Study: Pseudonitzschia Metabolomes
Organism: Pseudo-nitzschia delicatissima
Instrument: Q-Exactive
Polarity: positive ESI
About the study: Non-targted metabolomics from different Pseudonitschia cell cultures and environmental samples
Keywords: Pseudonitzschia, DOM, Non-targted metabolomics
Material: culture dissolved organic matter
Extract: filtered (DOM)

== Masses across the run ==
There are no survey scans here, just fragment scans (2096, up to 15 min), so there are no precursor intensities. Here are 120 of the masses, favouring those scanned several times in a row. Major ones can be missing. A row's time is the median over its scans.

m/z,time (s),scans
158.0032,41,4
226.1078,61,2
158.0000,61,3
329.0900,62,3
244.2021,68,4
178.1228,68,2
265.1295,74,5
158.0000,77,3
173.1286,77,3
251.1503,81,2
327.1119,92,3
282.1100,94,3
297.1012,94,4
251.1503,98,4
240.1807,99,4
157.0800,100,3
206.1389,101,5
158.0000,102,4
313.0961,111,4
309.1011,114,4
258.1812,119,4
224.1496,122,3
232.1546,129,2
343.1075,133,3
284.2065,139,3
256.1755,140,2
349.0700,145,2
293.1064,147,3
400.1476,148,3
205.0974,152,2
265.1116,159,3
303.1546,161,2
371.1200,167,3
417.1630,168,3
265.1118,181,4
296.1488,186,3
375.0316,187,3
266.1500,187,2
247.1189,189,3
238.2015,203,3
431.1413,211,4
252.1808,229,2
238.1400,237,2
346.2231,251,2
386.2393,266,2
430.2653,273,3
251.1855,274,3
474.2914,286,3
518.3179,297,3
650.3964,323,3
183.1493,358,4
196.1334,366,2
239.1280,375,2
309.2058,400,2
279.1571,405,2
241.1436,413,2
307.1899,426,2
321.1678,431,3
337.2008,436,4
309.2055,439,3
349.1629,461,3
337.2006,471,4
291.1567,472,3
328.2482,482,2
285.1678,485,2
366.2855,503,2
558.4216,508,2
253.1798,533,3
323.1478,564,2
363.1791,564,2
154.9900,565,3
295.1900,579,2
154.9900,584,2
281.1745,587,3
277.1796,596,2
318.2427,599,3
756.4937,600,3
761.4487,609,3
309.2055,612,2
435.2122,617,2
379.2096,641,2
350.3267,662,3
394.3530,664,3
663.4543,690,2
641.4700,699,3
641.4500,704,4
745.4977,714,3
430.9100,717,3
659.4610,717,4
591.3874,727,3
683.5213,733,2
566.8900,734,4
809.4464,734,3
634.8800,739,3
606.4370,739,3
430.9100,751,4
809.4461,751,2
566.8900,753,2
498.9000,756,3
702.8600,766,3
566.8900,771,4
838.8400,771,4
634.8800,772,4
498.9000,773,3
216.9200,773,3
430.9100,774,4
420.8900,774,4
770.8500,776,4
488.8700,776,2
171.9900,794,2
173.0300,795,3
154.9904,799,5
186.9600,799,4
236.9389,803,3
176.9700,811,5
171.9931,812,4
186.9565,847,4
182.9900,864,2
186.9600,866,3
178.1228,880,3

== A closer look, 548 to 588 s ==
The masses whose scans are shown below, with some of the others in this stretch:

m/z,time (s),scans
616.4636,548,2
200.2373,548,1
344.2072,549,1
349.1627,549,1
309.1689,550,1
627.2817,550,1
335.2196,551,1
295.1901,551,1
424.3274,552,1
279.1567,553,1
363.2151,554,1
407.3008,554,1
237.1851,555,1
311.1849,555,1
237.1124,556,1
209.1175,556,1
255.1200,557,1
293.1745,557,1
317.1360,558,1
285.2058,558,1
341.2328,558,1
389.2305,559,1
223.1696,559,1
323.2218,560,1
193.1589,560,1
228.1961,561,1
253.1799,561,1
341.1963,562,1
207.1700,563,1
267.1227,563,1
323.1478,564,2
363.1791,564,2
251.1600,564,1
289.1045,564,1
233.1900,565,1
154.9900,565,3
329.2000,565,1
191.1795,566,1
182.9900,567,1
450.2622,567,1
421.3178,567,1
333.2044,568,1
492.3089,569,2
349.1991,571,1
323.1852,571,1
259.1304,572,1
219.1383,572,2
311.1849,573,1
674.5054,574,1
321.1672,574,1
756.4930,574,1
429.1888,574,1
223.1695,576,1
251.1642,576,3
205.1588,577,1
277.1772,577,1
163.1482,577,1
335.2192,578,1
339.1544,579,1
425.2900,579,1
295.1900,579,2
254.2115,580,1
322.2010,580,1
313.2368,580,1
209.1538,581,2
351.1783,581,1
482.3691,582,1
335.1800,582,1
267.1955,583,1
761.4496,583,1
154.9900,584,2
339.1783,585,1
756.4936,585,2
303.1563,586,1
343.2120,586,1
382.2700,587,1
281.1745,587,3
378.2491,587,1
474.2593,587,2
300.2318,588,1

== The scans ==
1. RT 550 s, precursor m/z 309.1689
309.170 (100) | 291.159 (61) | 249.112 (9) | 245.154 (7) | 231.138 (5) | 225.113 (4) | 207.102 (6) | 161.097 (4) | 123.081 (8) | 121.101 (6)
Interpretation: C17H25O5+; most likely C17H24O5 as [M+H]+. No structure assigned. (p = 0.94).
Assigned peaks: 121.101 = C9H13+ | 123.081 = C8H11O+ | 161.097 = C11H13O+ | 207.102 = C12H15O3+ | 225.113 = C12H17O4+ (loss of C5H8O) | 231.138 = C15H19O2+ (loss of C2H6O3) | 245.154 = C16H21O2+ (loss of CH2O2 + H2O) | 249.112 = C14H17O4+ (loss of C3H8O) | 291.159 = C17H23O4+ (loss of H2O) | 309.170 = C17H25O5+ precursor

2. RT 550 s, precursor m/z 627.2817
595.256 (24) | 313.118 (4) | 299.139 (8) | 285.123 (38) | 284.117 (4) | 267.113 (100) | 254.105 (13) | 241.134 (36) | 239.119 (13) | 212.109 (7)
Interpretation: C35H39N4O7+; most likely C35H38N4O7 as [M+H]+. No structure assigned. (p = 0.95).
Chance of each structure for C35H38N4O7 [M+H]+: C=CC1=C(C)C(=Cc2[nH]c(C3c4[nH]c(Cc5[nH]c(C=O)c(C)c5CC)c(C)c4C(=O)C3C(=O)OC)c(CCC(=O)O)c2C)NC1=O (16%) | C=CC1=C(C)C(O)=NC1=Cc1[nH]c(C=C2N=C(C=C3N=C(O)C(C=C)=C3C)C(C)=C2CC(O)C(=O)OC)c(CCC(=O)OC)c1C (in silico) (7%) | not listed (77%)
Assigned peaks: 239.119 = C15H15N2O+ | 241.134 = C15H17N2O+ | 254.105 = C15H14N2O2+• | 267.113 = C16H15N2O2+ | 285.123 = C16H17N2O3+ | 299.139 = C17H19N2O3+ | 595.256 = C34H35N4O6+ (loss of CH4O)

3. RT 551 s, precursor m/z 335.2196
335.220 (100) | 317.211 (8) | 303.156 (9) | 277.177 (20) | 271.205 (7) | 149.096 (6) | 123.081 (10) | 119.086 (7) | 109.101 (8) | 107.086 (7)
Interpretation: Best ion formula, uncertain: C18H32NaO4+. This spectrum alone may not be enough to confirm it. (p = 0.79).
Chance of each structure for C18H32O4 [M+Na]+: 9-hydroxy-9-[(1E,3Z)-nona-1,3-dienoxy]nonanoic acid, CCCCCC=CC=COC(O)CCCCCCCC(=O)O (5%) | not listed (95%)
Assigned peaks: 107.086 = C8H11+ | 109.101 = C8H13+ | 119.086 = C9H11+ | 123.081 = C8H11O+ | 149.096 = C10H13O+ | 277.177 = C15H26NaO3+ (loss of C3H6O) | 335.220 = C18H32NaO4+ precursor

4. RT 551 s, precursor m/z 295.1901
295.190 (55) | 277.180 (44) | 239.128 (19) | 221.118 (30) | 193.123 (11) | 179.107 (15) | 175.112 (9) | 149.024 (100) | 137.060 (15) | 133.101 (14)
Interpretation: Composition C17H27O4+; not identified further. (p = 1.00).
Assigned peaks: 133.101 = C10H13+ | 137.060 = C8H9O2+ | 149.024 = C8H5O3+ | 175.112 = C12H15O+ | 179.107 = C11H15O2+ | 193.123 = C12H17O2+ | 221.118 = C13H17O3+ (loss of C4H10O) | 239.128 = C13H19O4+ (loss of C4H8) | 277.180 = C17H25O3+ (loss of H2O) | 295.190 = C17H27O4+ precursor

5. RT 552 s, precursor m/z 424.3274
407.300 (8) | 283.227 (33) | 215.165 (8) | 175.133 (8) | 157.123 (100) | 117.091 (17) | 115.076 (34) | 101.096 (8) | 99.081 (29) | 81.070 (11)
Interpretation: [M+NH4]+ of C21H42O7; best candidate, uncertain: C=CCOCC(C)OCC(C)OCC(C)OCC(C)OCC(C)OCC(C)O. (p = 0.62).
Chance of each structure for C21H42O7 [M+NH4]+: C=CCOCC(C)OCC(C)OCC(C)OCC(C)OCC(C)OCC(C)O (62%) | not listed (38%)
Assigned peaks: 81.070 = C6H9+ | 99.081 = C6H11O+ | 101.096 = C6H13O+ | 115.076 = C6H11O2+ | 117.091 = C6H13O2+ | 157.123 = C9H17O2+ | 175.133 = C9H19O3+ | 215.165 = C12H23O3+ | 407.300 = C21H43O7+ (loss of NH3)

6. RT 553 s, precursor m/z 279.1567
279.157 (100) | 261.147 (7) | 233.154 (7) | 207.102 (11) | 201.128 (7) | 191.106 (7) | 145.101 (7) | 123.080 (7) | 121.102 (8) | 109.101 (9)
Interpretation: C14H24NaO4+; most likely C14H24O4 as [M+Na]+. No structure assigned. This ion alone may not settle the call. (p = 0.91).
Assigned peaks: 109.101 = C8H13+ | 121.102 = C9H13+ | 123.080 = C8H11O+ | 145.101 = C11H13+ | 191.106 = C12H15O2+ | 201.128 = C14H17O+ | 261.147 = C14H22NaO3+ (loss of H2O) | 279.157 = C14H24NaO4+ precursor

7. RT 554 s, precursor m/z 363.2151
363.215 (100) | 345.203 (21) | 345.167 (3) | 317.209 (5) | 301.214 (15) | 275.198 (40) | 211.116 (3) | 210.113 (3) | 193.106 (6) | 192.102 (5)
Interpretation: C19H32NaO5+; most likely C19H32O5 as [M+Na]+. No structure assigned. (p = 0.75).
Assigned peaks: 275.198 = C16H28NaO2+ (loss of C3H4O3) | 301.214 = C18H30NaO2+ (loss of CH2O3) | 317.209 = C18H30NaO3+ (loss of CH2O2) | 345.203 = C19H30NaO4+ (loss of H2O) | 363.215 = C19H32NaO5+ precursor

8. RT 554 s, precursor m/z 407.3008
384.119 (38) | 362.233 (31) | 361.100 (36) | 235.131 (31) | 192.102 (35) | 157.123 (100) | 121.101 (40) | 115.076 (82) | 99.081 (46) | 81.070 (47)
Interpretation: Appears at about the same time as scan 5, and together they fit one molecule, C21H42O7, as [M+NH4]+ there and [M+H]+ here. The ion is then C21H43O7+.
Assigned peaks: 81.070 = C6H9+ | 99.081 = C6H11O+ | 115.076 = C6H11O2+ | 121.101 = C9H13+ | 157.123 = C9H17O2+

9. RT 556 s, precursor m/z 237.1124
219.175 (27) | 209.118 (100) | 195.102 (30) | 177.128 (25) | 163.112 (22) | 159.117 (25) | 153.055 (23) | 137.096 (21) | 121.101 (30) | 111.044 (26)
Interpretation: Composition C13H17O4+; not identified further. (p = 0.99).
Assigned peaks: 111.044 = C6H7O2+ | 121.101 = C9H13+ | 137.096 = C9H13O+ | 153.055 = C8H9O3+ (loss of C5H8O) | 159.117 = C12H15+ (loss of CH2O4) | 163.112 = C11H15O+ (loss of C2H2O3) | 195.102 = C11H15O3+ (loss of C2H2O) | 209.118 = C12H17O3+ (loss of CO)

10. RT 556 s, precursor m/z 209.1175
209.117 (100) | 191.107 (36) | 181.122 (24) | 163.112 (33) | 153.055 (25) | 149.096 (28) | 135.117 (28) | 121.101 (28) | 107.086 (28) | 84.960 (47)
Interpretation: Composition C12H17O3+; not identified further. (p = 0.99).
Assigned peaks: 107.086 = C8H11+ | 121.101 = C9H13+ (loss of C3H4O3) | 135.117 = C10H15+ (loss of C2H2O3) | 149.096 = C10H13O+ (loss of C2H4O2) | 153.055 = C8H9O3+ (loss of C4H8) | 163.112 = C11H15O+ (loss of CH2O2) | 181.122 = C11H17O2+ (loss of CO) | 191.107 = C12H15O2+ (loss of H2O) | 209.117 = C12H17O3+ precursor

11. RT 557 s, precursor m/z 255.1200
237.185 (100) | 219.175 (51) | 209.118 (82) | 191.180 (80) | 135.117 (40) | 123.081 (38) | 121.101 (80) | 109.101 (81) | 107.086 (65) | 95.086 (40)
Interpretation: Best ion formula, uncertain: C11H20NaO5+. This spectrum alone may not be enough to confirm it. (p = 0.63).
Assigned peaks: 95.086 = C7H11+ | 107.086 = C8H11+ | 109.101 = C8H13+ | 121.101 = C9H13+ | 123.081 = C8H11O+ | 135.117 = C10H15+

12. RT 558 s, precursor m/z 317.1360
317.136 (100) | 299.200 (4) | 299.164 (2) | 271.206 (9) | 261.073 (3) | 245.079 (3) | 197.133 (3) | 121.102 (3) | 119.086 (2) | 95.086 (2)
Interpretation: C16H22NaO5+; most likely C16H22O5 as [M+Na]+. No structure assigned. (p = 0.77).
Assigned peaks: 95.086 = C7H11+ | 119.086 = C9H11+ | 121.102 = C9H13+ | 197.133 = C15H17+ | 245.079 = C12H14NaO4+ (loss of C4H8O) | 261.073 = C12H14NaO5+ (loss of C4H8) | 317.136 = C16H22NaO5+ precursor

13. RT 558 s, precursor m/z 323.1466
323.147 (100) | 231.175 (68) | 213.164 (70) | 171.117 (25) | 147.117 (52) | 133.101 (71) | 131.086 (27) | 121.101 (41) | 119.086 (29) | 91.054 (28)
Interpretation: Best ion formula, uncertain: C15H24NaO6+. A better scan would help confirm this. (p = 0.81).
Assigned peaks: 91.054 = C7H7+ | 119.086 = C9H11+ | 121.101 = C9H13+ | 131.086 = C10H11+ | 133.101 = C10H13+ | 147.117 = C11H15+ | 171.117 = C13H15+ | 323.147 = C15H24NaO6+ precursor

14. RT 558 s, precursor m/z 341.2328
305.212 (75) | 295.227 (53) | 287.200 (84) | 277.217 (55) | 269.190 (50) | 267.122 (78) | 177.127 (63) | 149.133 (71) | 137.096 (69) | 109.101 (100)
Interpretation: Appears at about the same time as scan 7, and the two masses fit one molecule, C19H32O5, as [M+Na]+ there and [M+H]+ here. The ion is then C19H33O5+.
Assigned peaks: 109.101 = C8H13+ | 137.096 = C9H13O+ | 149.133 = C11H17+ | 177.127 = C12H17O+ | 269.190 = C19H25O+ | 277.217 = C18H29O2+ (loss of CH2O2 + H2O) | 287.200 = C19H27O2+ (loss of 3 H2O) | 295.227 = C18H31O3+ (loss of CH2O2) | 305.212 = C19H29O3+ (loss of 2 H2O)

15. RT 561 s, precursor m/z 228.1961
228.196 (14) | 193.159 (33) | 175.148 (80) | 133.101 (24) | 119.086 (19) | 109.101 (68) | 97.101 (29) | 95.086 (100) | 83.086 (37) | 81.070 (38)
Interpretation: Composition C13H26NO2+; not identified further. (p = 1.00).
Assigned peaks: 81.070 = C6H9+ | 83.086 = C6H11+ | 95.086 = C7H11+ | 97.101 = C7H13+ | 109.101 = C8H13+ | 119.086 = C9H11+ | 133.101 = C10H13+ | 175.148 = C13H19+ (loss of 2 H2O + NH3) | 193.159 = C13H21O+ (loss of H2O + NH3) | 228.196 = C13H26NO2+ precursor

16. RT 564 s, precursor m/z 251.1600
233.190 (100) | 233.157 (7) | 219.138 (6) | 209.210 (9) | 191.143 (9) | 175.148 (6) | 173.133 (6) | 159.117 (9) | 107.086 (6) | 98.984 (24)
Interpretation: Fragments with one fitting formula: 173.133 C13H17+, 159.117 C12H15+.

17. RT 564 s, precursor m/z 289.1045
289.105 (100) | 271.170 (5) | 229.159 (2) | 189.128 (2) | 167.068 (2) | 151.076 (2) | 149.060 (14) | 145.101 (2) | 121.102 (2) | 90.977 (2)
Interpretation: C14H18NaO5+; most likely C14H18O5 as [M+Na]+. No structure assigned. (p = 0.88). Likely class: Benzene and substituted derivatives. This ion alone may not settle the call.
Assigned peaks: 121.102 = C9H13+ | 145.101 = C11H13+ | 149.060 = C9H9O2+ | 151.076 = C9H11O2+ | 167.068 = C7H12NaO3+ | 289.105 = C14H18NaO5+ precursor

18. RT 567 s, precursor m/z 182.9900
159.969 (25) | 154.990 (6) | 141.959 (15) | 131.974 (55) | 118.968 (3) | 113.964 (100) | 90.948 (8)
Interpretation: Reads as inorganic or metal-containing ion. (p = 0.80)

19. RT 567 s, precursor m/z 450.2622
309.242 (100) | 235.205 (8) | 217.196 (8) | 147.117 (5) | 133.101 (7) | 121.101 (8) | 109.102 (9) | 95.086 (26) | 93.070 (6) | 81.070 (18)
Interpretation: [M+H]+ of LPE 16:2, C21H40NO7P (rule-based lipid annotation).
Assigned peaks: 81.070 = C6H9+ | 93.070 = C7H9+ | 95.086 = C7H11+ | 109.102 = C8H13+ | 121.101 = C9H13+ | 133.101 = C10H13+ | 147.117 = C11H15+ | 217.196 = C16H25+ | 235.205 = C16H27O+ | 309.242 = C19H33O3+

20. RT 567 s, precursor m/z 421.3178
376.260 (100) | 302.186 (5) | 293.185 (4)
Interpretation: Losses from the precursor: C2H7N to 376.260. Candidate ion formulas, none certain: C23H41N4O3+, score 0.20.

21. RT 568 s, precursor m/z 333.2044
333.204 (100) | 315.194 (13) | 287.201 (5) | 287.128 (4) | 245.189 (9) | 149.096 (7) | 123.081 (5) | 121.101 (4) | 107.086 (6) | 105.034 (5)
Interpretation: C18H30NaO4+; most likely C18H30O4 as [M+Na]+. No structure assigned. A better scan would help confirm this. (p = 0.84).
Assigned peaks: 105.034 = C7H5O+ | 107.086 = C8H11+ | 121.101 = C9H13+ | 123.081 = C8H11O+ | 149.096 = C10H13O+ | 315.194 = C18H28NaO3+ (loss of H2O) | 333.204 = C18H30NaO4+ precursor

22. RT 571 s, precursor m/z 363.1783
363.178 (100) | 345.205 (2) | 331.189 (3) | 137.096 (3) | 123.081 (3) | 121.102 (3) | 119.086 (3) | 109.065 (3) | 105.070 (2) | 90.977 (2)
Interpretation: C18H28NaO6+; most likely C18H28O6 as [M+Na]+. No structure assigned. (p = 0.73).
Assigned peaks: 105.070 = C8H9+ | 109.065 = C7H9O+ | 119.086 = C9H11+ | 121.102 = C9H13+ | 123.081 = C8H11O+ | 137.096 = C9H13O+ | 363.178 = C18H28NaO6+ precursor

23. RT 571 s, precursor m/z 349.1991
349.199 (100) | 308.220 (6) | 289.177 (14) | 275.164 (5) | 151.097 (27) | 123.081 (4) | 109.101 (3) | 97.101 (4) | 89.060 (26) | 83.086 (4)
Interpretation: Best ion formula, uncertain: C18H30NaO5+. A better scan would help confirm this. (p = 0.74).
Assigned peaks: 83.086 = C6H11+ | 97.101 = C7H13+ | 109.101 = C8H13+ | 123.081 = C8H11O+ | 151.097 = C6H15O4+ | 275.164 = C17H23O3+ | 289.177 = C16H26NaO3+ (loss of C2H4O2) | 349.199 = C18H30NaO5+ precursor

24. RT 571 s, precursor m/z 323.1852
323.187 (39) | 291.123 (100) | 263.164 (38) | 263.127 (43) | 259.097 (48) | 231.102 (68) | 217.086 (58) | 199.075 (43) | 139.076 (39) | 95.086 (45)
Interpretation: Best ion formula, uncertain: C18H27O5+. (p = 0.51).
Assigned peaks: 95.086 = C7H11+ | 139.076 = C8H11O2+ | 263.127 = C15H19O4+ (loss of C3H8O) | 263.164 = C16H23O3+ (loss of C2H4O2) | 323.187 = C18H27O5+ precursor

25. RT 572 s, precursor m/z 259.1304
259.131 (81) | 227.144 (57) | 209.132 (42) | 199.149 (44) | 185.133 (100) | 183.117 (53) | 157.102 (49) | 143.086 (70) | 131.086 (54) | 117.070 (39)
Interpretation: C14H20NaO3+; most likely C14H20O3 as [M+Na]+. No structure assigned. This ion alone may not settle the call. (p = 0.74).
Assigned peaks: 117.070 = C9H9+ | 131.086 = C10H11+ | 143.086 = C11H11+ | 157.102 = C12H13+ | 183.117 = C14H15+ | 185.133 = C14H17+ | 259.131 = C14H20NaO3+ precursor

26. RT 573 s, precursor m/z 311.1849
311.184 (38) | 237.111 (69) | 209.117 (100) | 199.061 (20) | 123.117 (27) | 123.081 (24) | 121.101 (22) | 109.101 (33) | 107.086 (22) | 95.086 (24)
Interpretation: Best ion formula, uncertain: C17H27O5+. A better scan would help confirm this. (p = 0.52).
Assigned peaks: 95.086 = C7H11+ | 107.086 = C8H11+ | 109.101 = C8H13+ | 121.101 = C9H13+ | 123.081 = C8H11O+ | 123.117 = C9H15+ | 199.061 = C9H11O5+ | 209.117 = C12H17O3+ | 237.111 = C13H17O4+ (loss of C4H10O) | 311.184 = C17H27O5+ precursor

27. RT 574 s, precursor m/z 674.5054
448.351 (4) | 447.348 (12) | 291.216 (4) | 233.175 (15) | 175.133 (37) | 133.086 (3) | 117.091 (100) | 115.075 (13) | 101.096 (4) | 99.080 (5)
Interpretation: Likely PPG (11), CC(O)COC(C)COC(C)COC(C)COC(C)COC(C)COC(C)COC(C)COC(C)COC(C)COC(C)CO (C33H68O12, [M+NH4]+). (p = 0.71). Likely class: Organooxygen compounds.
Chance of each structure for C33H68O12 [M+NH4]+: PPG (11), CC(O)COC(C)COC(C)COC(C)COC(C)COC(C)COC(C)COC(C)COC(C)COC(C)COC(C)CO (71%) | not listed (29%)
Assigned peaks: 99.080 = C6H11O+ | 101.096 = C6H13O+ | 115.075 = C6H11O2+ | 117.091 = C6H13O2+ | 175.133 = C9H19O3+ | 233.175 = C12H25O4+

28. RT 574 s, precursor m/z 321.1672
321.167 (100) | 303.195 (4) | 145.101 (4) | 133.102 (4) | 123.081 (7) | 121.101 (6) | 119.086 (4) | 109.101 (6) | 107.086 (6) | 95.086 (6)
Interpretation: Best ion formula, uncertain: C16H26NaO5+. (p = 0.69).
Chance of each structure for C16H26O5 [M+Na]+: Artemether, COC1OC2OC3(C)CCC4C(C)CCC(C1C)C24OO3 (25%) | not listed (75%)
Assigned peaks: 95.086 = C7H11+ | 107.086 = C8H11+ | 109.101 = C8H13+ | 119.086 = C9H11+ | 121.101 = C9H13+ | 123.081 = C8H11O+ | 133.102 = C10H13+ | 145.101 = C11H13+ | 321.167 = C16H26NaO5+ precursor

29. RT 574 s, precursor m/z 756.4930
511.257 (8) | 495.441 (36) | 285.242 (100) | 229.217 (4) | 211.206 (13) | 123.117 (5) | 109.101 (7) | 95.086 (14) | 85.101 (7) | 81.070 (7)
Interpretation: sulfoquinovosyldiacylglycerol; SQDG 14:0_14:0; C37H70O12S; [M+NH4]+.
Assigned peaks: 81.070 = C6H9+ | 85.101 = C6H13+ | 95.086 = C7H11+ | 109.101 = C8H13+ | 123.117 = C9H15+ | 211.206 = C14H27O+ | 229.217 = C14H29O2+ | 285.242 = C17H33O3+ | 495.441 = C31H59O4+ | 511.257 = C23H43O10S+

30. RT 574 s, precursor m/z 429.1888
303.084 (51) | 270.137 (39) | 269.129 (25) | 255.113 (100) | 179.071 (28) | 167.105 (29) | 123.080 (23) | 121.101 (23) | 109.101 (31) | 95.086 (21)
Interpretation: Fragments with one fitting formula: 123.080 C8H11O+, 121.101 C9H13+, 109.101 C8H13+, 95.086 C7H11+.

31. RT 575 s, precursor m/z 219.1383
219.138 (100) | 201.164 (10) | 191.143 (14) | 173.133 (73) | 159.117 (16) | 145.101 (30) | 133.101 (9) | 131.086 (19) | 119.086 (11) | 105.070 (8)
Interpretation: Appears at about the same time as scan 25, and together they fit one molecule, C14H20O3, as [M+Na]+ there and [M+H-H2O]+ here. The ion is then C14H19O2+.
Assigned peaks: 105.070 = C8H9+ | 119.086 = C9H11+ | 131.086 = C10H11+ (loss of C4H8O2) | 133.101 = C10H13+ (loss of C4H6O2) | 145.101 = C11H13+ (loss of C3H6O2) | 159.117 = C12H15+ (loss of C2H4O2) | 173.133 = C13H17+ (loss of CH2O2) | 191.143 = C13H19O+ (loss of CO) | 219.138 = C14H19O2+ precursor

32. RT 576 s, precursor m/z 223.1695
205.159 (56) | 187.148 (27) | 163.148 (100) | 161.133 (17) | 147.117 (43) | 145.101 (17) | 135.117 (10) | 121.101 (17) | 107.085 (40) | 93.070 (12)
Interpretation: Composition C14H23O2+; not identified further. (p = 1.00).
Assigned peaks: 93.070 = C7H9+ | 107.085 = C8H11+ | 121.101 = C9H13+ | 135.117 = C10H15+ (loss of C4H8O2) | 145.101 = C11H13+ | 147.117 = C11H15+ (loss of C3H8O2) | 161.133 = C12H17+ (loss of C2H6O2) | 163.148 = C12H19+ (loss of C2H4O2) | 187.148 = C14H19+ (loss of 2 H2O) | 205.159 = C14H21O+ (loss of H2O)

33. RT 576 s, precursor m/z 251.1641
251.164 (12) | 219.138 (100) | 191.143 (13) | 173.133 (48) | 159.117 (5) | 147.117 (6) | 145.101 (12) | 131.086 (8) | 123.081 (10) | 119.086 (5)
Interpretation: C15H23O3+; most likely C15H22O3 as [M+H]+. No structure assigned. (p = 0.93).
Chance of each structure for C15H22O3 [M+H]+: C=C1C2CCC(C)(C)C1CCC(=O)C2C(=O)OC (6%) | 3-(2-adamantyl)-2-(methoxymethyl)prop-2-enoic acid, COCC(=CC1C2CC3CC(C2)CC1C3)C(=O)O (4%) | not listed (90%)
Assigned peaks: 119.086 = C9H11+ | 123.081 = C8H11O+ | 131.086 = C10H11+ | 145.101 = C11H13+ | 147.117 = C11H15+ | 159.117 = C12H15+ (loss of C3H8O3) | 173.133 = C13H17+ (loss of C2H6O3) | 191.143 = C13H19O+ (loss of C2H4O2) | 219.138 = C14H19O2+ (loss of CH4O) | 251.164 = C15H23O3+ precursor

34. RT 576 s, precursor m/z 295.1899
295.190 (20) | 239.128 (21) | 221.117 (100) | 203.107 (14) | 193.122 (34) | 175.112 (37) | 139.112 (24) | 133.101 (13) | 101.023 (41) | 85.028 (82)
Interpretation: C17H27O4+; most likely C17H26O4 as [M+H]+. No structure assigned. (p = 0.87).
Assigned peaks: 85.028 = C4H5O2+ | 101.023 = C4H5O3+ | 133.101 = C10H13+ | 139.112 = C9H15O+ | 175.112 = C12H15O+ | 193.122 = C12H17O2+ | 221.117 = C13H17O3+ (loss of C4H10O) | 239.128 = C13H19O4+ (loss of C4H8) | 295.190 = C17H27O4+ precursor

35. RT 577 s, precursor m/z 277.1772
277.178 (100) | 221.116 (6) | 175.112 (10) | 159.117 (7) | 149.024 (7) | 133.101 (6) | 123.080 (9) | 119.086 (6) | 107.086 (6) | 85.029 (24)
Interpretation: C15H26NaO3+; most likely C15H26O3 as [M+Na]+. No structure assigned. A better scan would help confirm this. (p = 0.76).
Assigned peaks: 85.029 = C4H5O2+ | 107.086 = C8H11+ | 119.086 = C9H11+ | 123.080 = C8H11O+ | 133.101 = C10H13+ | 159.117 = C12H15+ | 175.112 = C12H15O+ | 277.178 = C15H26NaO3+ precursor

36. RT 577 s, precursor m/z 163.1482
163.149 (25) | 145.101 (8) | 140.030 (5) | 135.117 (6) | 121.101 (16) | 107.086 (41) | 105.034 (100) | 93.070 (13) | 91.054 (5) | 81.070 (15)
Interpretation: Best ion formula, uncertain: C12H19+.

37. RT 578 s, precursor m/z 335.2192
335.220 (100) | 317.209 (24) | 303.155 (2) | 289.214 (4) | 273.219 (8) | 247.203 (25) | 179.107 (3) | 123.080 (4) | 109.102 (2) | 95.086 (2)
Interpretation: C18H32NaO4+; most likely C18H32O4 as [M+Na]+. No structure assigned. (p = 0.80).
Assigned peaks: 95.086 = C7H11+ | 109.102 = C8H13+ | 123.080 = C8H11O+ | 179.107 = C11H15O2+ | 247.203 = C15H28NaO+ (loss of C3H4O3) | 273.219 = C17H30NaO+ (loss of CH2O3) | 289.214 = C17H30NaO2+ (loss of CH2O2) | 317.209 = C18H30NaO3+ (loss of H2O) | 335.220 = C18H32NaO4+ precursor

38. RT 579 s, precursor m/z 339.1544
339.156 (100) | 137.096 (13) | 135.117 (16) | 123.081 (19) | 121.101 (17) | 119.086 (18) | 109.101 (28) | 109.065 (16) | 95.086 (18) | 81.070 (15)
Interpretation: Appears at about the same time as scan 34, and the two masses fit one molecule, C17H26O4, as [M+H]+ there and [M+2Na-H]+ here. Without that clue: Best ion formula, uncertain: C16H23N2O6+. This spectrum alone may not be enough to confirm it. (p = 0.50).
Assigned peaks: 81.070 = C6H9+ | 95.086 = C7H11+ | 109.065 = C7H9O+ | 109.101 = C8H13+ | 119.086 = C9H11+ | 121.101 = C9H13+ | 123.081 = C8H11O+ | 135.117 = C10H15+ | 137.096 = C9H13O+ | 339.156 = C16H23N2O6+ precursor

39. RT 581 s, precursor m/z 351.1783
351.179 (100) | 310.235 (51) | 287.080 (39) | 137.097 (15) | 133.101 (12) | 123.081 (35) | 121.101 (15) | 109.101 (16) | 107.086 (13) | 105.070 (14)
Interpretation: Fragments with one fitting formula: 137.097 C9H13O+, 133.101 C10H13+, 123.081 C8H11O+, 121.101 C9H13+, 109.101 C8H13+, 107.086 C8H11+, 105.070 C8H9+.

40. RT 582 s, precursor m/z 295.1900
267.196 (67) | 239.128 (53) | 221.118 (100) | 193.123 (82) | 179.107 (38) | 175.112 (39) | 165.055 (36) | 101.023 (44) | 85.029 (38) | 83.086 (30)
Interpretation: Composition C17H27O4+; not identified further. (p = 0.99).
Assigned peaks: 83.086 = C6H11+ | 85.029 = C4H5O2+ | 101.023 = C4H5O3+ | 165.055 = C9H9O3+ | 175.112 = C12H15O+ | 179.107 = C11H15O2+ | 193.123 = C12H17O2+ | 221.118 = C13H17O3+ (loss of C4H10O) | 239.128 = C13H19O4+ (loss of C4H8) | 267.196 = C16H27O3+ (loss of CO)

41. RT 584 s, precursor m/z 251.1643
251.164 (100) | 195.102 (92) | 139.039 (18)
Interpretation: Composition C15H23O3+; not identified further. (p = 1.00).
Assigned peaks: 139.039 = C7H7O3+ | 195.102 = C11H15O3+ (loss of C4H8) | 251.164 = C15H23O3+ precursor

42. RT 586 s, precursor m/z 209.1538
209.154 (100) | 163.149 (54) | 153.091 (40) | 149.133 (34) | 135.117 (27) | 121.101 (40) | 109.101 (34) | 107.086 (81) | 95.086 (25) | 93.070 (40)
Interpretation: Composition C13H21O2+; not identified further. (p = 1.00).
Assigned peaks: 93.070 = C7H9+ | 95.086 = C7H11+ | 107.086 = C8H11+ | 109.101 = C8H13+ | 121.101 = C9H13+ (loss of C4H8O2) | 135.117 = C10H15+ (loss of C3H6O2) | 149.133 = C11H17+ (loss of C2H4O2) | 153.091 = C9H13O2+ (loss of C4H8) | 163.149 = C12H19+ (loss of CH2O2) | 209.154 = C13H21O2+ precursor

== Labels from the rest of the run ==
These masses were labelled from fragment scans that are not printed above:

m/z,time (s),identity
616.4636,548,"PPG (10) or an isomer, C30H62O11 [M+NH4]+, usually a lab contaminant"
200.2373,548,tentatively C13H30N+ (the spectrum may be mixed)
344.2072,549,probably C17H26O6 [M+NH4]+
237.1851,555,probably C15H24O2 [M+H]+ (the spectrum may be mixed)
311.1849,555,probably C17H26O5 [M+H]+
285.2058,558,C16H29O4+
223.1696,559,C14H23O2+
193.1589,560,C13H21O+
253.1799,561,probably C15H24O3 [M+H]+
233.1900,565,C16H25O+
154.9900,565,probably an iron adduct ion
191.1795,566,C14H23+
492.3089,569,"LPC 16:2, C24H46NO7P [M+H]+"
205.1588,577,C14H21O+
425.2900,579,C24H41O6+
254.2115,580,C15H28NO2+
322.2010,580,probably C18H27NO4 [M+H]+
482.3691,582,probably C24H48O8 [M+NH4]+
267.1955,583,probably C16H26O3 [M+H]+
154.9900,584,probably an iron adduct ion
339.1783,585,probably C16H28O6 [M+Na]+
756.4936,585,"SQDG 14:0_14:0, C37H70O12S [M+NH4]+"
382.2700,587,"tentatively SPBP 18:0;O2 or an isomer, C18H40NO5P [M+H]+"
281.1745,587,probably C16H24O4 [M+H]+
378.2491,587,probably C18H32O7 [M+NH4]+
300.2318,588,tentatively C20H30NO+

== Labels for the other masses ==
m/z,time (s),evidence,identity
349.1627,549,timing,probably [M+Na]+ of the molecule that gives 344.2072 (C17H26O6)
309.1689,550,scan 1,probably C17H24O5 [M+H]+
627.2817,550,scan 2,probably C35H38N4O7 [M+H]+
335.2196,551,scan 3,tentatively C18H32NaO4+
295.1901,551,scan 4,C17H27O4+
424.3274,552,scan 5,"tentatively C=CCOCC(C)OCC(C)OCC(C)OCC(C)OCC(C)OCC(C)O, C21H42O7 [M+NH4]+, usually a lab contaminant"
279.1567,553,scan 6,probably C14H24O4 [M+Na]+
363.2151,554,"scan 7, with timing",probably [M+Na]+ of the molecule that gives 341.2328 (C19H32O5)
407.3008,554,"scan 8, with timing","probably [M+H]+ of the molecule that gives 424.3274 (tentatively C=CCOCC(C)OCC(C)OCC(C)OCC(C)OCC(C)OCC(C)O), usually a lab contaminant"
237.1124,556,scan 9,C13H17O4+
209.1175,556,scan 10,C12H17O3+
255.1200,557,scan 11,tentatively C11H20NaO5+
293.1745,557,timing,probably [M+H-H2O]+ of the molecule that gives 311.1849 (C17H26O5)
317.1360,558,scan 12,probably C16H22O5 [M+Na]+
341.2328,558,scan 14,probably C19H32O5 [M+H]+
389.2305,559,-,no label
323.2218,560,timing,probably [M+H-H2O]+ of the molecule that gives 341.2328 (C19H32O5)
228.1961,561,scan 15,C13H26NO2+
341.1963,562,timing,probably [M+H]+ of the molecule that gives 363.1791 (C18H28O6)
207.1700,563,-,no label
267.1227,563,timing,probably [M+H]+ of the molecule that gives 289.1045 (C14H18O5)
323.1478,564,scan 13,tentatively C15H24NaO6+
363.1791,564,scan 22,probably C18H28O6 [M+Na]+
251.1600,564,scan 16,no label
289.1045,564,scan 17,probably C14H18O5 [M+Na]+
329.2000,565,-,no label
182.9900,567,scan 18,probably an inorganic or metal-containing ion
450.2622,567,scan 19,"LPE 16:2, C21H40NO7P [M+H]+"
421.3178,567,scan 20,no label
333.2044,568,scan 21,probably C18H30O4 [M+Na]+
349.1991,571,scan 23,tentatively C18H30NaO5+
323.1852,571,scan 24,tentatively C18H27O5+
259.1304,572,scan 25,probably C14H20O3 [M+Na]+
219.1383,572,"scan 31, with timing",probably [M+H-H2O]+ of the molecule that gives 259.1304 (C14H20O3)
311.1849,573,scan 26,tentatively C17H27O5+
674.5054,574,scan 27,"likely PPG (11), C33H68O12 [M+NH4]+, usually a lab contaminant"
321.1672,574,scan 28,tentatively C16H26NaO5+
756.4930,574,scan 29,"SQDG 14:0_14:0, C37H70O12S [M+NH4]+"
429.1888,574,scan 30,no label
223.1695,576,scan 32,C14H23O2+
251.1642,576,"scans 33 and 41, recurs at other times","probably C15H22O3 [M+H]+ (perhaps background, or a peak's tail)"
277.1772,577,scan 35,probably C15H26O3 [M+Na]+
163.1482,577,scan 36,tentatively C12H19+
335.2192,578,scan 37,probably C18H32O4 [M+Na]+
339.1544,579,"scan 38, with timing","tentatively C16H23N2O6+, though it may just be [M+2Na-H]+ of the molecule that gives 295.1900 (C17H26O4)"
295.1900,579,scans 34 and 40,probably C17H26O4 [M+H]+
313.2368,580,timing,probably [M+H]+ of the molecule that gives 335.2192 (C18H32O4)
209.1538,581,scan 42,C13H21O2+
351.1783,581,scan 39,no label
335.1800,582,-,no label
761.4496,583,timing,probably [M+Na]+ of the molecule that gives 756.4936 (SQDG 14:0_14:0)
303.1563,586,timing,probably [M+Na]+ of the molecule that gives 281.1745 (C16H24O4)
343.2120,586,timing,probably [M+H-H2O]+ of the molecule that gives 378.2491 (C18H32O7)
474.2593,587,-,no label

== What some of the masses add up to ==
- At 549 s, 2 masses probably come from one molecule, C17H26O6: 344.2072 [M+NH4]+ and 349.1627 [M+Na]+.
- At 552 s, 2 masses probably come from one molecule, tentatively C=CCOCC(C)OCC(C)OCC(C)OCC(C)OCC(C)OCC(C)O (C21H42O7), usually a lab contaminant: 424.3274 [M+NH4]+ and 407.3008 [M+H]+.
- At 555 s, 2 masses probably come from one molecule, C17H26O5: 311.1849 [M+H]+ and 293.1745 [M+H-H2O]+.
- At 558 s, 3 masses probably come from one molecule, C19H32O5: 341.2328 [M+H]+, 363.2151 [M+Na]+ and 323.2218 [M+H-H2O]+.
- At 564 s, 2 masses probably come from one molecule, C18H28O6: 363.1791 [M+Na]+ and 341.1963 [M+H]+.
- At 564 s, 2 masses probably come from one molecule, C14H18O5: 289.1045 [M+Na]+ and 267.1227 [M+H]+.
- At 572 s, 2 masses probably come from one molecule, C14H20O3: 259.1304 [M+Na]+ and 219.1383 [M+H-H2O]+.
- At 578 s, 2 masses probably come from one molecule, C18H32O4: 335.2192 [M+Na]+ and 313.2368 [M+H]+.
- At 585 s, 2 masses probably come from one molecule, SQDG 14:0_14:0 (C37H70O12S): 756.4936 [M+NH4]+ and 761.4496 [M+Na]+.
- At 587 s, 2 masses probably come from one molecule, C16H24O4: 281.1745 [M+H]+ and 303.1563 [M+Na]+.
- At 587 s, 2 masses probably come from one molecule, C18H32O7: 378.2491 [M+NH4]+ and 343.2120 [M+H-H2O]+.